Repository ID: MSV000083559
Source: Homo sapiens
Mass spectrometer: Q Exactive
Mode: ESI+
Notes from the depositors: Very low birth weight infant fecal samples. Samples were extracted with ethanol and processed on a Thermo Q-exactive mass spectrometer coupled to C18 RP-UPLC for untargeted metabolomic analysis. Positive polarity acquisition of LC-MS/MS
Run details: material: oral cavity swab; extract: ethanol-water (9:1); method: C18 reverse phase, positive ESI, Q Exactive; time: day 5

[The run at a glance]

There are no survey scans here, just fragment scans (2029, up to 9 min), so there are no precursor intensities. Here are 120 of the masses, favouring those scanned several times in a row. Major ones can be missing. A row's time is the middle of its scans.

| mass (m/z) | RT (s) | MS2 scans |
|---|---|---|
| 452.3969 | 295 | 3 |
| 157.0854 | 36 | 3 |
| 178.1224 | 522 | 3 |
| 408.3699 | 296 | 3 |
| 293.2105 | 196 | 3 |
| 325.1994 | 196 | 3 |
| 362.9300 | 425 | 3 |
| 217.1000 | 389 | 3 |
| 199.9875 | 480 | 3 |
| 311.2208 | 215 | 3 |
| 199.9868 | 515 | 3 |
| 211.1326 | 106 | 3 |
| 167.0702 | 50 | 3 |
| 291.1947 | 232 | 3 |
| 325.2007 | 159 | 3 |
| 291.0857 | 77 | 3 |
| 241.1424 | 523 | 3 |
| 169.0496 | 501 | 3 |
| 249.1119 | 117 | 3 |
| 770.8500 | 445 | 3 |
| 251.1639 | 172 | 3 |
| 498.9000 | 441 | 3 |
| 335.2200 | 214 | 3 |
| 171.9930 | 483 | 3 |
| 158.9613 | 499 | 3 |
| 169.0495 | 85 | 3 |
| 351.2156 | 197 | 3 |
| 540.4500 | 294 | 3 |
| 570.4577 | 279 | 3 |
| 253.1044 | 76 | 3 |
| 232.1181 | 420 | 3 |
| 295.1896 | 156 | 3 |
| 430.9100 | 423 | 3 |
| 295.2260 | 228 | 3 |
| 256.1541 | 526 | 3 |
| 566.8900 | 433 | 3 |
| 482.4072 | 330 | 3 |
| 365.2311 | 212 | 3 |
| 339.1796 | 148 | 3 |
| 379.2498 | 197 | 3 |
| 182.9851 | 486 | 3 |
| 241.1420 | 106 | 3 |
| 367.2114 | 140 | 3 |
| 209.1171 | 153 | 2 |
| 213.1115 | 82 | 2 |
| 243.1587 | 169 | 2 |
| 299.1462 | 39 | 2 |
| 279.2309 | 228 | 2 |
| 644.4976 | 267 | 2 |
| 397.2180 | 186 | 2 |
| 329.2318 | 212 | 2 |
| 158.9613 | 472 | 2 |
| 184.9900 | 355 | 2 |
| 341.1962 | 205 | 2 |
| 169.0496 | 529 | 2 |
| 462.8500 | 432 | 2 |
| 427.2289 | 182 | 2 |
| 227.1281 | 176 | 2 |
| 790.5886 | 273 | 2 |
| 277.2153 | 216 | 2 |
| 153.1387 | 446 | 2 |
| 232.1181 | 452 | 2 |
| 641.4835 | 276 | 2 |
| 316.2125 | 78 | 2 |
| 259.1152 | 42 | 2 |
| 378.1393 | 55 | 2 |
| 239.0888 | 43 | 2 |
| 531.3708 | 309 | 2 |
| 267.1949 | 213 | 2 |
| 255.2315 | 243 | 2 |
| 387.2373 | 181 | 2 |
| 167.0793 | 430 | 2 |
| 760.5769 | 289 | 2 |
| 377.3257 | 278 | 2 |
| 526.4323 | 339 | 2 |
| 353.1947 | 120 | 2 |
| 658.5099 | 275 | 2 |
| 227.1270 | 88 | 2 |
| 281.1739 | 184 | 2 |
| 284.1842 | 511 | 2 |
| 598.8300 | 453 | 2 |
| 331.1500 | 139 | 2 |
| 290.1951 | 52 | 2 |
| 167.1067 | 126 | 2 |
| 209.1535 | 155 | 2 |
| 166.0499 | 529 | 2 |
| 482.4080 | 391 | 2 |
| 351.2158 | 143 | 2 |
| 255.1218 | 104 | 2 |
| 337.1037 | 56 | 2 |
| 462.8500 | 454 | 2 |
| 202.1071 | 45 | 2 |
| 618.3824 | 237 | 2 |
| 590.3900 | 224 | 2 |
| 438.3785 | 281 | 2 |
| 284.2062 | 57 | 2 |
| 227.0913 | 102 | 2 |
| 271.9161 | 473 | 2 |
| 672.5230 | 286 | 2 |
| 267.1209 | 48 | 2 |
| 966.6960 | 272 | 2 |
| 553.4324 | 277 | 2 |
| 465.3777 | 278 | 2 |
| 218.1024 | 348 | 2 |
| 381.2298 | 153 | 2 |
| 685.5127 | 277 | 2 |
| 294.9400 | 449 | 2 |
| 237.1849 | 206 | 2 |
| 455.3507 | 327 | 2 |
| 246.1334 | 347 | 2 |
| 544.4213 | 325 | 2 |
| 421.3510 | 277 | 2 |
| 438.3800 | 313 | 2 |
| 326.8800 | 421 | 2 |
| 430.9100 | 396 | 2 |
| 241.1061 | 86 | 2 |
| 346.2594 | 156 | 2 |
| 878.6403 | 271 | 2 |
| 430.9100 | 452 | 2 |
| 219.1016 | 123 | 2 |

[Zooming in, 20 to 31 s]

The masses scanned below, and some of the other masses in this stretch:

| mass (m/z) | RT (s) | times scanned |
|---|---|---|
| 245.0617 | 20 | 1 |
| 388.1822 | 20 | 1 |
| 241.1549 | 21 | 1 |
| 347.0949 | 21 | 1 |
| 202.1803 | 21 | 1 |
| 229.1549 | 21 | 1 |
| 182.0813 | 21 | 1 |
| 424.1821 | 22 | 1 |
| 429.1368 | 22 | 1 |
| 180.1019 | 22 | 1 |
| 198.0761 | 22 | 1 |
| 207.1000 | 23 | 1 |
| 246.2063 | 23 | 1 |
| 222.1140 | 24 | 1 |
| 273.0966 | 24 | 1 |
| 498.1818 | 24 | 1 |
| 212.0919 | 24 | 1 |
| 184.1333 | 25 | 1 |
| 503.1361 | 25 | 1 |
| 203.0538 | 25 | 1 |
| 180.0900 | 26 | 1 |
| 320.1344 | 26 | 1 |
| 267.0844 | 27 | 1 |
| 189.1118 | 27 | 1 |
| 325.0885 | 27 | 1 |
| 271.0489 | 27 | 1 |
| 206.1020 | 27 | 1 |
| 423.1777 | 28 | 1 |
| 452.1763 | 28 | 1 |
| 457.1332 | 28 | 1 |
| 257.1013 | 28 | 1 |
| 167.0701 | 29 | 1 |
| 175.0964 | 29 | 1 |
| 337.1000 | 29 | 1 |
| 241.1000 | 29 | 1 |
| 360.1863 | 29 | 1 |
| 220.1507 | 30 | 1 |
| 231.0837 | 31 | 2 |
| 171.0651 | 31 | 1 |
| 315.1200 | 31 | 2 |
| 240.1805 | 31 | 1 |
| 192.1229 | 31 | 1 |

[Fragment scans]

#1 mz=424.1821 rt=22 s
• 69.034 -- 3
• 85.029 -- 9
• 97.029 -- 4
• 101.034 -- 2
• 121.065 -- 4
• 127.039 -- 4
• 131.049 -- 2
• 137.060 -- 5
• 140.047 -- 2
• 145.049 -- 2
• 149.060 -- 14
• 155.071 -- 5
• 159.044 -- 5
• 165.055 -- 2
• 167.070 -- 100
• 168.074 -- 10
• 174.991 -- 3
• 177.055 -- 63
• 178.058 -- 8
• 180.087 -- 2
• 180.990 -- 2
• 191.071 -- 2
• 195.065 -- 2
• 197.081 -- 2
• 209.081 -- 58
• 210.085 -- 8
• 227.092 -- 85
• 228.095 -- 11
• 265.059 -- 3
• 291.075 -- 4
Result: C17H30NO11+; most likely C17H26O11 as [M+NH4]+. No structure assigned. Estimated probability 0.98.
Peak formulas, by exact mass: 85.029 = C4H5O2+ | 97.029 = C5H5O2+ | 121.065 = C8H9O+ | 127.039 = C6H7O3+ | 137.060 = C8H9O2+ | 149.060 = C9H9O2+ | 155.071 = C8H11O3+ | 159.044 = C10H7O2+ | 167.070 = C9H11O3+ | 177.055 = C10H9O3+ | 209.081 = C11H13O4+ | 227.092 = C11H15O5+
Ranked candidates for C17H26O11 [M+NH4]+: 0.15 COc1cc(C(O)C(O)CO)cc(OC)c1OC1OC(CO)C(O)C(O)C1O | 0.13 COc1cc(C(O)C(CO)OC2OC(CO)C(O)C(O)C2O)cc(OC)c1O | 0.12 COc1cc(C(OC2OC(CO)C(O)C(O)C2O)C(O)CO)cc(OC)c1O | 0.03 COc1cc(C(O)C(O)COC2OC(CO)C(O)C(O)C2O)cc(OC)c1O | 0.57 none of these

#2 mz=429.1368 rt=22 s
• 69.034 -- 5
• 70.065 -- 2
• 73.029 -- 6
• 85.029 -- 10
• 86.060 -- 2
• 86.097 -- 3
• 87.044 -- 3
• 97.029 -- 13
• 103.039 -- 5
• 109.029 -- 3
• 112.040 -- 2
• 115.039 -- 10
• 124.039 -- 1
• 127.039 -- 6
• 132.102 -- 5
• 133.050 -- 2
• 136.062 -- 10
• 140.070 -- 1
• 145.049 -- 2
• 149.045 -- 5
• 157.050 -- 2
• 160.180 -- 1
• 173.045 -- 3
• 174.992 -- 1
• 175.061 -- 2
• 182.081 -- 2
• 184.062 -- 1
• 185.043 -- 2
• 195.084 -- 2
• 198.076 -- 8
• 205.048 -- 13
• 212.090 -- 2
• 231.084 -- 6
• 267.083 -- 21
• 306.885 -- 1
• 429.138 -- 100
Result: Elutes with scan 1, and the two masses fit one molecule, C17H26O11, as [M+NH4]+ there and [M+Na]+ here. From this scan alone: Mass differences fit C6H10O5 to 267.083. By mass alone: 160.180 C8H22N3+, 115.039 C5H7O3+, 112.040 C5H6NO2+, 103.039 C4H7O3+, 87.044 C4H7O2+, 86.097 C5H12N+, 86.060 C4H8NO+, 85.029 C4H5O2+, 73.029 C3H5O2+, 70.065 C4H8N+, 69.034 C4H5O+. Candidate ion formulas, none certain: C15H21N6O9+, score 0.11.

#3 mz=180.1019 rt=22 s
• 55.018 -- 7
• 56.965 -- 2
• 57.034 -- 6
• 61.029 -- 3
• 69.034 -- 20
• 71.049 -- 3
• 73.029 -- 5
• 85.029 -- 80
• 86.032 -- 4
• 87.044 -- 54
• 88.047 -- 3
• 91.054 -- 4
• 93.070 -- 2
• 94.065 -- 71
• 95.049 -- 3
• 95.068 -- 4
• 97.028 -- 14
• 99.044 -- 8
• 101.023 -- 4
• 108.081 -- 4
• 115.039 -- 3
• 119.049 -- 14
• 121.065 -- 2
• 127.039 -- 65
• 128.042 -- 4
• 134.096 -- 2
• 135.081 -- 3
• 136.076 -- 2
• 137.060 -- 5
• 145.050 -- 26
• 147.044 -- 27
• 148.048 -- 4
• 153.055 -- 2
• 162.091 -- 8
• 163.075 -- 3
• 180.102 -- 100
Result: By mass alone: 94.065 C6H8N+, 91.054 C7H7+, 87.044 C4H7O2+, 85.029 C4H5O2+, 73.029 C3H5O2+, 57.034 C3H5O+, 55.018 C3H3O+.

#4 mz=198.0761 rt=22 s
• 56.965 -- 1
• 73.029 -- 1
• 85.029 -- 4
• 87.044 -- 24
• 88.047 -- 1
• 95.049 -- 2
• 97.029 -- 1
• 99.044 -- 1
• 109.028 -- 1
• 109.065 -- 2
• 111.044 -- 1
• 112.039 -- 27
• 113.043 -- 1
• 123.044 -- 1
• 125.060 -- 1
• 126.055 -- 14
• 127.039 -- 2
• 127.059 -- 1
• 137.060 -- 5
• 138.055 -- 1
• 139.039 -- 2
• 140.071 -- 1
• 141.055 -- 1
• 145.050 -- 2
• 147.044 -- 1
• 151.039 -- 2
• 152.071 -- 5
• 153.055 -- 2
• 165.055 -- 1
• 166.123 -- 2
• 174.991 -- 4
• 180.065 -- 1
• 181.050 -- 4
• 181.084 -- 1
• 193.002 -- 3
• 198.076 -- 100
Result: Likely calcium adduct ion: CaC3H16N3O4+. Estimated probability 0.56.

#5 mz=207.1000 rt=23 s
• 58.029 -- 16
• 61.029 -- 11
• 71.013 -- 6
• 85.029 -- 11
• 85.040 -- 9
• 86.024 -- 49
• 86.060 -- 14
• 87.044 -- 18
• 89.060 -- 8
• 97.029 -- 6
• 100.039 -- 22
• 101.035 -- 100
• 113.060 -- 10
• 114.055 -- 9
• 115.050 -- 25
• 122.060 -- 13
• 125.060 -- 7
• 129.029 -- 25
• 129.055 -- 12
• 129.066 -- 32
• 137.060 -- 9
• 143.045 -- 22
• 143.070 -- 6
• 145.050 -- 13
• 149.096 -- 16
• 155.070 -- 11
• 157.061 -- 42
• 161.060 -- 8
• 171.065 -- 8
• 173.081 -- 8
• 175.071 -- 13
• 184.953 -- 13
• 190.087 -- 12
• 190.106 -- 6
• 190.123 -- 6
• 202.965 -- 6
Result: Tentative composition C10H16NaO3+. Another ion of the same compound would help confirm this. Much of the strong signal is not assigned to this ion.

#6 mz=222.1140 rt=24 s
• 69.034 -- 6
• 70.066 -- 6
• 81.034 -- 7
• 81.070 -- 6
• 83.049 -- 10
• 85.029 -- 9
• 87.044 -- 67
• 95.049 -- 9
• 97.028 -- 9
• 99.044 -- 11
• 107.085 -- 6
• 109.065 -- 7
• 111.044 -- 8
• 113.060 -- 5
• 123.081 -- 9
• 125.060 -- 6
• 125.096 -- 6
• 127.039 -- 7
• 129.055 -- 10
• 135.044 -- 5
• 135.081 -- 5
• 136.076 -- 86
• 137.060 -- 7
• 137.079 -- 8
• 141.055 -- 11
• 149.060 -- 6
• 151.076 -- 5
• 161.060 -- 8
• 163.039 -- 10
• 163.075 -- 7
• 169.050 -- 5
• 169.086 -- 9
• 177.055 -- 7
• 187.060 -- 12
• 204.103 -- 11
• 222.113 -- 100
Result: C12H16NO3+; most likely C12H15NO3 as [M+H]+. No structure assigned. Estimated probability 0.82.
Peak formulas, by exact mass: 69.034 = C4H5O+ | 70.066 = C4H8N+ | 81.034 = C5H5O+ | 81.070 = C6H9+ | 83.049 = C5H7O+ | 85.029 = C4H5O2+ | 87.044 = C4H7O2+ | 95.049 = C6H7O+ | 97.028 = C5H5O2+ | 99.044 = C5H7O2+ | 107.085 = C8H11+ | 109.065 = C7H9O+ | 111.044 = C6H7O2+ | 113.060 = C6H9O2+ | 125.060 = C7H9O2+ (C5H7NO lost) | 127.039 = C6H7O3+ (C6H9N lost) | 129.055 = C6H9O3+ (C6H7N lost) | 135.044 = C8H7O2+ (C4H9NO lost) | 136.076 = C8H10NO+ (C4H6O2 lost) | 137.060 = C8H9O2+ (C4H7NO lost) | 141.055 = C7H9O3+ (C5H7N lost) | 149.060 = C9H9O2+ (C3H7NO lost) | 151.076 = C9H11O2+ (C3H5NO lost) | 161.060 = C10H9O2+ (C2H7NO lost) | 163.039 = C9H7O3+ (C3H9N lost) | 163.075 = C10H11O2+ (C2H5NO lost) | 169.086 = C9H13O3+ (C3H3N lost) | 177.055 = C10H9O3+ (C2H7N lost) | 204.103 = C12H14NO2+ (H2O lost) | 222.113 = C12H16NO3+ (precursor)

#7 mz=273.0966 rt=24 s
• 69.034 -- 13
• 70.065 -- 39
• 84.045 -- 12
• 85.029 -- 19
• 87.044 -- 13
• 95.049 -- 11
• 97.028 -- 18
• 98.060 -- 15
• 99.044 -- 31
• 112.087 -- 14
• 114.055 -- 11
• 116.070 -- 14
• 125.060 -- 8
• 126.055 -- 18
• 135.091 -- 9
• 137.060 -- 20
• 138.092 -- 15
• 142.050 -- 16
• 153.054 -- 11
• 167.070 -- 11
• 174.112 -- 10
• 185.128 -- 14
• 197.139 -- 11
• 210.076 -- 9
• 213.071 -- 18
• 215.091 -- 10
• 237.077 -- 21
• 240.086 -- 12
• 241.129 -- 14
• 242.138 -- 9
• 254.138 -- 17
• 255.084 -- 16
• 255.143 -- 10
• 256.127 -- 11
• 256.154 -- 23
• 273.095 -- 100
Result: Mass differences fit 2 H2O to 237.077. By mass alone: 142.050 C6H8NO3+, 116.070 C5H10NO2+, 114.055 C5H8NO2+, 87.044 C4H7O2+, 85.029 C4H5O2+, 84.045 C4H6NO+, 70.065 C4H8N+.

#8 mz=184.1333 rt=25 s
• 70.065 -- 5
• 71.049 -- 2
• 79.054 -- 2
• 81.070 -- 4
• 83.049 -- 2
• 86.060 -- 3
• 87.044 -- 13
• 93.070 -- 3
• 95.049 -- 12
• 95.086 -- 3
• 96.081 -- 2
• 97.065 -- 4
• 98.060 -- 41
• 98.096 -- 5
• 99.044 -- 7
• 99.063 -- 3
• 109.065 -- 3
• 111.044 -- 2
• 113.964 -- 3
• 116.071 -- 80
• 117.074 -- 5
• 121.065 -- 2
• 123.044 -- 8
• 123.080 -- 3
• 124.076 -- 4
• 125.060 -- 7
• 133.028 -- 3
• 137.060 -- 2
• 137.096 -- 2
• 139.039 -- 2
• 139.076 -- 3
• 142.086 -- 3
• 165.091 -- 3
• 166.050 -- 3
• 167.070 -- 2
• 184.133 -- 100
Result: C10H18NO2+; most likely C10H17NO2 as [M+H]+. No structure assigned. Estimated probability 0.89.
Peak formulas, by exact mass: 70.065 = C4H8N+ | 81.070 = C6H9+ | 87.044 = C4H7O2+ (C6H11N lost) | 93.070 = C7H9+ (C3H9NO2 lost) | 95.049 = C6H7O+ (C4H11NO lost) | 97.065 = C6H9O+ (C4H9NO lost) | 98.060 = C5H8NO+ (C5H10O lost) | 98.096 = C6H12N+ (C4H6O2 lost) | 99.044 = C5H7O2+ (C5H11N lost) | 116.071 = C5H10NO2+ (C5H8 lost) | 124.076 = C7H10NO+ (C3H8O lost) | 125.060 = C7H9O2+ (C3H9N lost) | 184.133 = C10H18NO2+ (precursor)

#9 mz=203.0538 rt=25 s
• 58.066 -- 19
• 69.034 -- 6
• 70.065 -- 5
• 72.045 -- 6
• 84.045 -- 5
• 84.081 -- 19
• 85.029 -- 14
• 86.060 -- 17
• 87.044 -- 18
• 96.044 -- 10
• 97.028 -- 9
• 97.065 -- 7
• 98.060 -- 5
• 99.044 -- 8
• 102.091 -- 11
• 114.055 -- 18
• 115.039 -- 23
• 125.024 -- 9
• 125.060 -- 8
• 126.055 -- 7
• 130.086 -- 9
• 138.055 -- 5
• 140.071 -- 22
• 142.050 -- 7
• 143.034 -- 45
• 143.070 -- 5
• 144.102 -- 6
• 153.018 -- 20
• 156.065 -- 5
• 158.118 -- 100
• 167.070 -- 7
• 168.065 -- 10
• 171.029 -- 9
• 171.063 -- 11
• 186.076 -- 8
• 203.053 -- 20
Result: Mass differences fit C2H4O2 to 143.034. By mass alone: 142.050 C6H8NO3+, 115.039 C5H7O3+, 87.044 C4H7O2+, 85.029 C4H5O2+, 84.045 C4H6NO+, 72.045 C3H6NO+.

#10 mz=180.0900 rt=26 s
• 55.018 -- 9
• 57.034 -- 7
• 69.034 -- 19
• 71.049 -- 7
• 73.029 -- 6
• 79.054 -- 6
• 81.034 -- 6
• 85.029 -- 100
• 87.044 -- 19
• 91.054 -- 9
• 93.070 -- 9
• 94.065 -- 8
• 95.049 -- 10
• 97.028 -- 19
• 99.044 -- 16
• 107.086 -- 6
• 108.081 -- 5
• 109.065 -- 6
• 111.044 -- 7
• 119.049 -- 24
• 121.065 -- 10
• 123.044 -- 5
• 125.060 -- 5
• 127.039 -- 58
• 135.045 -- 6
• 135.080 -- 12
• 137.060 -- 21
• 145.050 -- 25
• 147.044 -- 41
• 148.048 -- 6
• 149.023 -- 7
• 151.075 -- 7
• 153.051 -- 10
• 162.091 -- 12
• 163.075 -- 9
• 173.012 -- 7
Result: By mass alone: 108.081 C7H10N+, 107.086 C8H11+, 57.034 C3H5O+.

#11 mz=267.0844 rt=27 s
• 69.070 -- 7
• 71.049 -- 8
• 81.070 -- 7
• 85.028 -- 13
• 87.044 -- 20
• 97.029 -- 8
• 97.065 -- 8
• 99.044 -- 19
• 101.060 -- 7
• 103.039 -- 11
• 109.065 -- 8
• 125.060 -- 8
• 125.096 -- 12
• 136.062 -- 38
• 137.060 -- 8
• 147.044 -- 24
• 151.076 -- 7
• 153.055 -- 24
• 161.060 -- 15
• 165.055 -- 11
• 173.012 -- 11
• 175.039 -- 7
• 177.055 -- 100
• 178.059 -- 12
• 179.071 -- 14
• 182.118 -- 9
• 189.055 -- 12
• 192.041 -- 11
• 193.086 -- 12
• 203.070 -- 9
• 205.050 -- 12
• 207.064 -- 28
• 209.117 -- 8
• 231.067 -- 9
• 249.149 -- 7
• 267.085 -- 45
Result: Tentative composition C11H16NaO6+. This scan alone may not settle the call. Estimated probability 0.71.
Peak formulas, by exact mass: 69.070 = C5H9+ | 71.049 = C4H7O+ | 81.070 = C6H9+ | 85.028 = C4H5O2+ | 87.044 = C4H7O2+ | 97.029 = C5H5O2+ | 97.065 = C6H9O+ | 99.044 = C5H7O2+ | 101.060 = C5H9O2+ | 103.039 = C4H7O3+ | 109.065 = C7H9O+ | 125.060 = C7H9O2+ | 137.060 = C8H9O2+ | 147.044 = C9H7O2+ | 151.076 = C9H11O2+ | 153.055 = C8H9O3+ | 161.060 = C10H9O2+ | 165.055 = C9H9O3+ | 175.039 = C10H7O3+ | 177.055 = C10H9O3+ | 179.071 = C10H11O3+ | 189.055 = C11H9O3+ | 193.086 = C11H13O3+ | 207.064 = C11H11O4+ | 267.085 = C11H16NaO6+ (precursor)

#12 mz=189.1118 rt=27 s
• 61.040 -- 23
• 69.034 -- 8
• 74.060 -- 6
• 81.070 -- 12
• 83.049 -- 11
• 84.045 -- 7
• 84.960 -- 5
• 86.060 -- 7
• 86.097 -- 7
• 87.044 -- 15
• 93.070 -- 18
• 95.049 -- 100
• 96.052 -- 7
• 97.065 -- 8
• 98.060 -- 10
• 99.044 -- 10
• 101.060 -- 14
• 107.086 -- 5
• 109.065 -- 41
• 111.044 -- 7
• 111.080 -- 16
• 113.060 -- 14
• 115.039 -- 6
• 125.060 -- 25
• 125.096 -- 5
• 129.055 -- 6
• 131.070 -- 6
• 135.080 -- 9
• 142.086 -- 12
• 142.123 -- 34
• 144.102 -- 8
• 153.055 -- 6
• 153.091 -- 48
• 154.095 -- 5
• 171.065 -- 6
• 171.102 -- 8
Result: C9H17O4+; most likely C9H16O4 as [M+H]+. No structure assigned. Estimated probability 0.79.
Peak formulas, by exact mass: 69.034 = C4H5O+ | 81.070 = C6H9+ | 83.049 = C5H7O+ | 87.044 = C4H7O2+ | 93.070 = C7H9+ | 95.049 = C6H7O+ | 97.065 = C6H9O+ (C3H8O3 lost) | 99.044 = C5H7O2+ (C4H10O2 lost) | 101.060 = C5H9O2+ (C4H8O2 lost) | 107.086 = C8H11+ | 109.065 = C7H9O+ | 111.044 = C6H7O2+ | 111.080 = C7H11O+ (C2H6O3 lost) | 113.060 = C6H9O2+ (C3H8O2 lost) | 115.039 = C5H7O3+ (C4H10O lost) | 125.060 = C7H9O2+ | 129.055 = C6H9O3+ (C3H8O lost) | 131.070 = C6H11O3+ (C3H6O lost) | 153.091 = C9H13O2+ (2 H2O lost) | 171.102 = C9H15O3+ (H2O lost)

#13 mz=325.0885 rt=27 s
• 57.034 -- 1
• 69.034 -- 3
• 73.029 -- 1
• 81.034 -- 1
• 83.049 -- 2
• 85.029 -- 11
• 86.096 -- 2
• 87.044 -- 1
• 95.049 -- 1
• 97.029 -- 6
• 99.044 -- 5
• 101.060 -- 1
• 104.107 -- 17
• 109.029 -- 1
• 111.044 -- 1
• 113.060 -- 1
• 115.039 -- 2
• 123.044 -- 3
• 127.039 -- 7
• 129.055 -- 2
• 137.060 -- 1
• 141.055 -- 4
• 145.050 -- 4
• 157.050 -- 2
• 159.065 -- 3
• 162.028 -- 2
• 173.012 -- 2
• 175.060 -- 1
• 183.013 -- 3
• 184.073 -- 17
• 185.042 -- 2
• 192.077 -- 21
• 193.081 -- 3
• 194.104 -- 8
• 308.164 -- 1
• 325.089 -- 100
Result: By mass alone: 115.039 C5H7O3+, 104.107 C5H14NO+, 86.096 C5H12N+, 85.029 C4H5O2+.

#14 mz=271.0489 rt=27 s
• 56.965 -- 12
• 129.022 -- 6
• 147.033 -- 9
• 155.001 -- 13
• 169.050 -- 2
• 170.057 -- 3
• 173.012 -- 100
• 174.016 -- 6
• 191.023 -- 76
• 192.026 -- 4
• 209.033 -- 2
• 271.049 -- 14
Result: Reads as metal adduct ion. Estimated probability 0.67.

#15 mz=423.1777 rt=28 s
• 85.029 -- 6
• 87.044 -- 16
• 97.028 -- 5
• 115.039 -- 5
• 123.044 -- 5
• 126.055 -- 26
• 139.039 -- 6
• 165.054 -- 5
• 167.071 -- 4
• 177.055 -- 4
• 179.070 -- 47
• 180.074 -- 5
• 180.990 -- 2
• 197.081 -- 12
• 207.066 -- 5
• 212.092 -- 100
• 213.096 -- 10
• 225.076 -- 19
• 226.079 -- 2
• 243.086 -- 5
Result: Tentative composition C20H27N2O8+. Estimated probability 0.79.
Peak formulas, by exact mass: 85.029 = C4H5O2+ | 87.044 = C4H7O2+ | 97.028 = C5H5O2+ | 115.039 = C5H7O3+ | 123.044 = C7H7O2+ | 126.055 = C6H8NO2+ | 139.039 = C7H7O3+ | 165.054 = C9H9O3+ | 167.071 = C9H11O3+ | 179.070 = C10H11O3+ | 197.081 = C10H13O4+ | 207.066 = C11H11O4+ | 212.092 = C10H14NO4+ | 225.076 = C11H13O5+ | 243.086 = C11H15O6+

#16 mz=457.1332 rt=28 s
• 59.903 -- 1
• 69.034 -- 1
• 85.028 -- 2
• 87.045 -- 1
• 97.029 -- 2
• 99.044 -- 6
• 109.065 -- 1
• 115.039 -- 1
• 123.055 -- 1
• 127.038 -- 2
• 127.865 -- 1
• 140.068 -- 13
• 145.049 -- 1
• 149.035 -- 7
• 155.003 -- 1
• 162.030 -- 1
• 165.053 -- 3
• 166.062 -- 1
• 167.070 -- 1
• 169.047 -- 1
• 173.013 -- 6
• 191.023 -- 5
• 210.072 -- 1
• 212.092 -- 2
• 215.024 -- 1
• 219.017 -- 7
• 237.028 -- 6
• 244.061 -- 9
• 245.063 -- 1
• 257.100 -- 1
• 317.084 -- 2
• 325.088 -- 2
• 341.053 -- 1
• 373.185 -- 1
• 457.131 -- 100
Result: Tentative composition C18H26NaO12+. Another ion of the same compound would help confirm this.

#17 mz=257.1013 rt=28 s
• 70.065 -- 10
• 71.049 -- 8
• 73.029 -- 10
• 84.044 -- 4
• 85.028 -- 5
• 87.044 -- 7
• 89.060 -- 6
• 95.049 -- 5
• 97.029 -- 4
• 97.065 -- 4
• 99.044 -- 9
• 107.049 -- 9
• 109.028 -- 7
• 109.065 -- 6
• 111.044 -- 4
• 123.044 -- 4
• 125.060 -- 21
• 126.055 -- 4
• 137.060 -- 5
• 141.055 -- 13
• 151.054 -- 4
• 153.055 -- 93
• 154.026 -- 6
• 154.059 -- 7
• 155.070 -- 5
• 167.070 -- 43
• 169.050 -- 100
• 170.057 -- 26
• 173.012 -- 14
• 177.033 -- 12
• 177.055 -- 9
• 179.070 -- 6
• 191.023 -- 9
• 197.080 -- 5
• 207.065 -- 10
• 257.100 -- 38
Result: Mass differences fit C5H8O4 to 125.060. By mass alone: 89.060 C4H9O2+, 87.044 C4H7O2+, 85.028 C4H5O2+, 73.029 C3H5O2+, 70.065 C4H8N+.

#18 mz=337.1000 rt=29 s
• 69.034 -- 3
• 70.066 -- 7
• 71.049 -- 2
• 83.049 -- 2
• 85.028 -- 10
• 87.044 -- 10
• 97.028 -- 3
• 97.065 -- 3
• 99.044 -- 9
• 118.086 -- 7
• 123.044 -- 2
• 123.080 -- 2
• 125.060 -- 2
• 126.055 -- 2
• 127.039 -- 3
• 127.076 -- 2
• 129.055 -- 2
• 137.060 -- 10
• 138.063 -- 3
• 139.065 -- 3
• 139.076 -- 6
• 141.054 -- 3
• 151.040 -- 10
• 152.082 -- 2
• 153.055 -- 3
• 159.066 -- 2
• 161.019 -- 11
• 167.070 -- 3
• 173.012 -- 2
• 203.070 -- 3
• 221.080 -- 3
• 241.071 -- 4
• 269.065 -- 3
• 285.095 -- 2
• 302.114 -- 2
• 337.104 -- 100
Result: By mass alone: 129.055 C6H9O3+, 118.086 C5H12NO2+, 87.044 C4H7O2+, 85.028 C4H5O2+, 70.066 C4H8N+, 69.034 C4H5O+.

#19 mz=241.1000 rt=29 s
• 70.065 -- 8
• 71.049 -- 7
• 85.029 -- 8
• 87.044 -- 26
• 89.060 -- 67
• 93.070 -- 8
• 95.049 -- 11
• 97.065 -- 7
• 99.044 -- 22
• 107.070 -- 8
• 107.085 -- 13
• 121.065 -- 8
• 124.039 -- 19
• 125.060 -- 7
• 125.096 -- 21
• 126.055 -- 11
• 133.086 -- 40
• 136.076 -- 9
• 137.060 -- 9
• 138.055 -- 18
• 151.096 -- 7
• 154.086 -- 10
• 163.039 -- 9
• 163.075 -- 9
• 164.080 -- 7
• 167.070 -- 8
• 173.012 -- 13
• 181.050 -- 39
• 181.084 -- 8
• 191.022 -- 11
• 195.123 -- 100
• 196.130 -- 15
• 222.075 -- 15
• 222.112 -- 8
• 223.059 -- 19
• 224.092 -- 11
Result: By mass alone: 107.085 C8H11+, 93.070 C7H9+, 89.060 C4H9O2+, 87.044 C4H7O2+, 85.029 C4H5O2+, 70.065 C4H8N+.

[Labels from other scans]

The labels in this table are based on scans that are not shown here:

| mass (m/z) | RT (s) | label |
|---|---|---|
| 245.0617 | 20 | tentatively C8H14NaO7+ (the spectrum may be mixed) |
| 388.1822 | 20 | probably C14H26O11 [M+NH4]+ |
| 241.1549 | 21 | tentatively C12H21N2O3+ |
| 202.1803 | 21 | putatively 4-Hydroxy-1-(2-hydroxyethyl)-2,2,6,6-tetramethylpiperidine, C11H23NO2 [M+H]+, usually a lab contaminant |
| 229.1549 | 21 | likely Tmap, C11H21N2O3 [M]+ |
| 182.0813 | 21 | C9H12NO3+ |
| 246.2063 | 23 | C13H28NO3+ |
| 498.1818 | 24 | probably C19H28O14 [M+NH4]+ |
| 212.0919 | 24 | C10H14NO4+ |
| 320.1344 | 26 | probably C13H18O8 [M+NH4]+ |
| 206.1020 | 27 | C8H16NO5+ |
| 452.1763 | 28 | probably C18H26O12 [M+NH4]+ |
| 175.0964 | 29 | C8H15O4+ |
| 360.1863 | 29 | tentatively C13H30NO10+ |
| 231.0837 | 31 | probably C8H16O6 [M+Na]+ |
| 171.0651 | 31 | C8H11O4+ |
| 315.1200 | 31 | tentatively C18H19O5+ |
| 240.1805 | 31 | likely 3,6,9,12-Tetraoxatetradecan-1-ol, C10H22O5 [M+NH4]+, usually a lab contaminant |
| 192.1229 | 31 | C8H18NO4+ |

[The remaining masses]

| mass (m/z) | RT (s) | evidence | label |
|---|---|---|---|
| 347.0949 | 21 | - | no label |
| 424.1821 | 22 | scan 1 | probably C17H26O11 [M+NH4]+ |
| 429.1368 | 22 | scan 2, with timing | probably [M+Na]+ of the molecule that gives 424.1821 (C17H26O11) |
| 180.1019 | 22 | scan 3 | no label |
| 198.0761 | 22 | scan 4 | probably a calcium adduct ion |
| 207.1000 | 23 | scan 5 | tentatively C10H16NaO3+ (the spectrum may be mixed) |
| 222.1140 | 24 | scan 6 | probably C12H15NO3 [M+H]+ |
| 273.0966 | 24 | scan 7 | no label |
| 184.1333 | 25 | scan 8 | probably C10H17NO2 [M+H]+ |
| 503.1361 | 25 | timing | probably [M+Na]+ of the molecule that gives 498.1818 (C19H28O14) |
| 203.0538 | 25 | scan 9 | no label |
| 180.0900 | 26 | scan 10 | no label |
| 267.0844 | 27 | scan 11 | tentatively C11H16NaO6+ |
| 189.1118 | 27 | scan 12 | probably C9H16O4 [M+H]+ |
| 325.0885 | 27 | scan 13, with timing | probably [M+Na]+ of the molecule that gives 320.1344 (C13H18O8) |
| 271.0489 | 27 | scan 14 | probably a metal adduct ion |
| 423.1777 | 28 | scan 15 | tentatively C20H27N2O8+ |
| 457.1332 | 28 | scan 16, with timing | probably [M+Na]+ of the molecule that gives 452.1763 (C18H26O12) |
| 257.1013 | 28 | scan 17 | no label |
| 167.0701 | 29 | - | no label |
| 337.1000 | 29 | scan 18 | no label |
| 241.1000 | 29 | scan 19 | no label |
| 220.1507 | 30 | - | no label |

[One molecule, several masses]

- At 22 s, 2 masses probably come from one molecule, C17H26O11: 424.1821 [M+NH4]+ and 429.1368 [M+Na]+.
- At 24 s, 2 masses probably come from one molecule, C19H28O14: 498.1818 [M+NH4]+ and 503.1361 [M+Na]+.
- At 26 s, 2 masses probably come from one molecule, C13H18O8: 320.1344 [M+NH4]+ and 325.0885 [M+Na]+.
- At 28 s, 2 masses probably come from one molecule, C18H26O12: 452.1763 [M+NH4]+ and 457.1332 [M+Na]+.